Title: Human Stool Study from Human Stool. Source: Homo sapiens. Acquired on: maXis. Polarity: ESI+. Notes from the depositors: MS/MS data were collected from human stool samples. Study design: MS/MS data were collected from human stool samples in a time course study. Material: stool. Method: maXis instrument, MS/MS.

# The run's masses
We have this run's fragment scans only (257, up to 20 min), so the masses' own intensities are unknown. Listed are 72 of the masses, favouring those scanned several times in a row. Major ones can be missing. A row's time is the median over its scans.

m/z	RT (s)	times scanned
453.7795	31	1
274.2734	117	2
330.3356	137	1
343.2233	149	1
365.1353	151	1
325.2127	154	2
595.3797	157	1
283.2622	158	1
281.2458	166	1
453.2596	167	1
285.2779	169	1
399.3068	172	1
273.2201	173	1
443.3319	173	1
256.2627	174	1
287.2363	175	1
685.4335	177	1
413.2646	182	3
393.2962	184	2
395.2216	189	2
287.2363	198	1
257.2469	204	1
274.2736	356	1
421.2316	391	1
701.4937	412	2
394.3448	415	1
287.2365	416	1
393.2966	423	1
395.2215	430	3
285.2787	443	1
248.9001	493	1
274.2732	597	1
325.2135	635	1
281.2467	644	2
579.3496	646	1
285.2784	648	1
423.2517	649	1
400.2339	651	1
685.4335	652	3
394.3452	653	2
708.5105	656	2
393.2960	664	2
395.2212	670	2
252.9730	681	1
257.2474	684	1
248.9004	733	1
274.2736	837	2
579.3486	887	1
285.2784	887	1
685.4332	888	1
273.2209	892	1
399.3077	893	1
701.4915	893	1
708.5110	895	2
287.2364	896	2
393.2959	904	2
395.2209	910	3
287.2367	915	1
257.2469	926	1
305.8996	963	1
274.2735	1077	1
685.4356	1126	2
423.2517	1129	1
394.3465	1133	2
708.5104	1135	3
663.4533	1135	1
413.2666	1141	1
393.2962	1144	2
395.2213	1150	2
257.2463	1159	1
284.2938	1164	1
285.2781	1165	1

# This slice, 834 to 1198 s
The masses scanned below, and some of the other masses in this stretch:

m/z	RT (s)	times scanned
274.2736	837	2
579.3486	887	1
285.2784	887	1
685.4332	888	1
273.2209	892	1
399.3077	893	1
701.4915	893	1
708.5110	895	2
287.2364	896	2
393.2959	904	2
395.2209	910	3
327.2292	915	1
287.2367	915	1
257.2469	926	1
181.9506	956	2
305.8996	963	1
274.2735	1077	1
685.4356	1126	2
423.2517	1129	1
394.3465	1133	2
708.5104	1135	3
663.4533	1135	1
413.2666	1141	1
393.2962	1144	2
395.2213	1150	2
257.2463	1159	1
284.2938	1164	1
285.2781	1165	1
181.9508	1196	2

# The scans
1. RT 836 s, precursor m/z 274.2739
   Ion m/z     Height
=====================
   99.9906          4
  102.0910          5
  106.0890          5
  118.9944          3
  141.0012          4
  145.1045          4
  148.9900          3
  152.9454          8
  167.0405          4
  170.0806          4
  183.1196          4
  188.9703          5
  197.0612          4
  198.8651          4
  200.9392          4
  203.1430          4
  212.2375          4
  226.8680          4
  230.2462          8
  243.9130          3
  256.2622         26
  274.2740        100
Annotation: Best ion formula, uncertain: C16H36NO2+.

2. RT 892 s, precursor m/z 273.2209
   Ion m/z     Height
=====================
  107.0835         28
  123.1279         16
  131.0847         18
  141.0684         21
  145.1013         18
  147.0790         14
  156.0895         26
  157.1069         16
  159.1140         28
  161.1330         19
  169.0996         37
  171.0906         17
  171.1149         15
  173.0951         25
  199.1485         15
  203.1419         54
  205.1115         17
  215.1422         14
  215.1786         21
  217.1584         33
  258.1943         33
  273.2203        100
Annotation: Best ion formula, uncertain: C19H29O+. Some main peaks are unassigned, so the spectrum may be mixed.

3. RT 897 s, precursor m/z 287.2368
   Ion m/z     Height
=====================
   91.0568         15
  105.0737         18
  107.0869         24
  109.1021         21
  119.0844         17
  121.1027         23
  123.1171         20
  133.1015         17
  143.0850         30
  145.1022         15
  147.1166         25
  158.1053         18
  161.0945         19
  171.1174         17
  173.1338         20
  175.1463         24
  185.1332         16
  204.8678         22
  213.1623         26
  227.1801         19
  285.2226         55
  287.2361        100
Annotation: The ion is C20H31O+.
Peak formulas, by exact mass: 107.0869 C8H11+; 109.1021 C8H13+; 119.0844 C9H11+; 121.1027 C9H13+; 123.1171 C9H15+; 133.1015 C10H13+; 143.0850 C11H11+; 145.1022 C11H13+; 147.1166 C11H15+; 161.0945 C11H13O+; 171.1174 C13H15+; 173.1338 C13H17+; 175.1463 C13H19+; 185.1332 C14H17+; 213.1623 C16H21+ (loss of C4H10O); 227.1801 C17H23+ (loss of C3H8O); 287.2361 C20H31O+ precursor

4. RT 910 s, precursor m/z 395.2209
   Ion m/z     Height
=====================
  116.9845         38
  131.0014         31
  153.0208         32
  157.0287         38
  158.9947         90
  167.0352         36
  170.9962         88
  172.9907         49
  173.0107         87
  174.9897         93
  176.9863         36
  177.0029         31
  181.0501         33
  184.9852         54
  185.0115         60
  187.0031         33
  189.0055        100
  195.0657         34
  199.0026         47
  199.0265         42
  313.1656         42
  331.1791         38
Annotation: Likely metal adduct ion. This scan alone may not settle the call.

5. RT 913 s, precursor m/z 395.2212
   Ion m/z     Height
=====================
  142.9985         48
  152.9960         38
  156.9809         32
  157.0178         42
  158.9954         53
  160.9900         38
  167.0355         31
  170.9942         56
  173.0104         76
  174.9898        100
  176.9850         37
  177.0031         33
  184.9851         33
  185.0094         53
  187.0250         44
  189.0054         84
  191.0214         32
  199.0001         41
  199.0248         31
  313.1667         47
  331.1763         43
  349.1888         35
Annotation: Likely metal adduct ion. This scan alone may not settle the call.

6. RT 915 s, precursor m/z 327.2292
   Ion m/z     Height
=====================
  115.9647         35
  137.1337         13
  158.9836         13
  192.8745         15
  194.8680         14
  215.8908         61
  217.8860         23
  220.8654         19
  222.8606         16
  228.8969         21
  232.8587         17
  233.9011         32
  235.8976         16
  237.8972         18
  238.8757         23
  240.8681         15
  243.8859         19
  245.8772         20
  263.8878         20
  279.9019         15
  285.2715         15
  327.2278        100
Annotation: By mass alone: 137.1337 C10H17+.

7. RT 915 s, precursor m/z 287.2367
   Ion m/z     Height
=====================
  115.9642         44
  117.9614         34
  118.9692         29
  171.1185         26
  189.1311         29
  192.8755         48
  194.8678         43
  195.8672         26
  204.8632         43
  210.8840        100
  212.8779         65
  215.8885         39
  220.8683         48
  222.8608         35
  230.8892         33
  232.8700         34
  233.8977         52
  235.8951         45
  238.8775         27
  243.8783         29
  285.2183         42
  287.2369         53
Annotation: Best ion formula, uncertain: C20H31O+. Some main peaks are unassigned, so the spectrum may be mixed.

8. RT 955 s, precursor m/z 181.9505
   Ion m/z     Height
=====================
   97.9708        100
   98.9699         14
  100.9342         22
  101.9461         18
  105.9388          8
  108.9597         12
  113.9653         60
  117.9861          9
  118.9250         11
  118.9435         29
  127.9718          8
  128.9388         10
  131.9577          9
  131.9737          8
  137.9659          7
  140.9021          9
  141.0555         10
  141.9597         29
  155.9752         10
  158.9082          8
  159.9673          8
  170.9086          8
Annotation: Likely inorganic or metal-containing ion.

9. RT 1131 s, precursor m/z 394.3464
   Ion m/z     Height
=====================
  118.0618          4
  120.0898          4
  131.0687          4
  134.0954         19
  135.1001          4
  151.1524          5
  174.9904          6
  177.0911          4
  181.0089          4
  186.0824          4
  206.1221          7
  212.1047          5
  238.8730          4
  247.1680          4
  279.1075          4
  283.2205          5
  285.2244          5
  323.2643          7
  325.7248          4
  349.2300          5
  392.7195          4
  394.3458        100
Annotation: Best ion formula, uncertain: C28H44N+. This scan alone may not settle the call.

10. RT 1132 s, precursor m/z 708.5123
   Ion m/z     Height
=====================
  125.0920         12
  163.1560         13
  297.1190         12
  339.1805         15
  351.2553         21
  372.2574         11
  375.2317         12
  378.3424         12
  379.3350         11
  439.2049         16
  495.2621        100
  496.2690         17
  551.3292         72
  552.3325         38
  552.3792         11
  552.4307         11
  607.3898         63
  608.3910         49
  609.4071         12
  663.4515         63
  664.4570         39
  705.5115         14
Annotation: Neutral losses: C2H7N to 663.4515. By mass alone: 163.1560 C6H19N4O+.

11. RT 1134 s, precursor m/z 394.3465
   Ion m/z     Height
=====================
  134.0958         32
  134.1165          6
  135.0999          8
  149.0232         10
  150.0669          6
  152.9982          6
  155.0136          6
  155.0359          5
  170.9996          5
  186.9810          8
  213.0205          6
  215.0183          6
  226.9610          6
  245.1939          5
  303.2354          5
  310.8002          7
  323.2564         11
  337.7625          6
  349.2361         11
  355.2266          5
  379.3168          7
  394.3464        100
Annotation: Best ion formula, uncertain: C28H44N+. This scan alone may not settle the call.

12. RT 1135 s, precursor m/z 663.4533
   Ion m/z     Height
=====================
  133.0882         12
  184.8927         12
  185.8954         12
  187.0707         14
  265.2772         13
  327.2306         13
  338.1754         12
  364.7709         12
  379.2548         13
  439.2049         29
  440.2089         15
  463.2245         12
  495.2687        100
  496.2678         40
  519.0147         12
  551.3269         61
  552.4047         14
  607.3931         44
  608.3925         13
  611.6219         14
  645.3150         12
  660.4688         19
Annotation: Ion C42H64O4P+, likely [M+H]+ of C42H63O4P; structure open.

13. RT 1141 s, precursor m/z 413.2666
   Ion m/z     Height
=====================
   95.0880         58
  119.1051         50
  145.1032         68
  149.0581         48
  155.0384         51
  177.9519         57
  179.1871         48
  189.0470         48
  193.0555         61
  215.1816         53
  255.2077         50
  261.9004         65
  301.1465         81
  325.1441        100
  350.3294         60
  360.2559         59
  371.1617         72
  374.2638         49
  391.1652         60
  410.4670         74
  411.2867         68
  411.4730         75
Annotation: Best ion formula, uncertain: C24H38NaO4+. This ion alone may not settle the call. Some main peaks are unassigned, so the spectrum may be mixed.

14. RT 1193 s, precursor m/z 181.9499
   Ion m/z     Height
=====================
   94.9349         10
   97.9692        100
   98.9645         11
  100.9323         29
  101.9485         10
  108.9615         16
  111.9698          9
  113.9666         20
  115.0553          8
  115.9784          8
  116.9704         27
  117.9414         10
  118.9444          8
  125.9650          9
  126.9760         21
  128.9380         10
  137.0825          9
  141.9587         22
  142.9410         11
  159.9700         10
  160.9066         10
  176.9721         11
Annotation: Likely inorganic or metal-containing ion. This scan alone may not settle the call.

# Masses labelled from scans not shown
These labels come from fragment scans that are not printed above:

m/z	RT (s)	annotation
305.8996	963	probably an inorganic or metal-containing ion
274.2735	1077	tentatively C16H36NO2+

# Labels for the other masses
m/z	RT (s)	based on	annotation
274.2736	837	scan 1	tentatively C16H36NO2+
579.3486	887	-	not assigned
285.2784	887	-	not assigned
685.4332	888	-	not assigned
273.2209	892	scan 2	tentatively C19H29O+ (the spectrum may be mixed)
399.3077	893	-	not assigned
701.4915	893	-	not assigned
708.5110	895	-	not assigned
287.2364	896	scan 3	C20H31O+
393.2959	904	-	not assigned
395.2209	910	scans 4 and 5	probably a metal adduct ion
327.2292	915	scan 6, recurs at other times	not assigned (perhaps background, or a peak's tail)
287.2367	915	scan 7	tentatively C20H31O+ (the spectrum may be mixed)
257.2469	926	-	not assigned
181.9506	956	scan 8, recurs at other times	probably an inorganic or metal-containing ion (perhaps background, or a peak's tail)
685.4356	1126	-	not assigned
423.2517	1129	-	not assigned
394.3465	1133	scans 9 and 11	tentatively C28H44N+
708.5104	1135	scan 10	not assigned
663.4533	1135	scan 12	probably C42H63O4P [M+H]+
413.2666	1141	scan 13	tentatively C24H38NaO4+ (the spectrum may be mixed)
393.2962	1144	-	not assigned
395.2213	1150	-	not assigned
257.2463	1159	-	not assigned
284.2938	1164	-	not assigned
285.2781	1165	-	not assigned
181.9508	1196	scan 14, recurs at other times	probably an inorganic or metal-containing ion (perhaps background, or a peak's tail)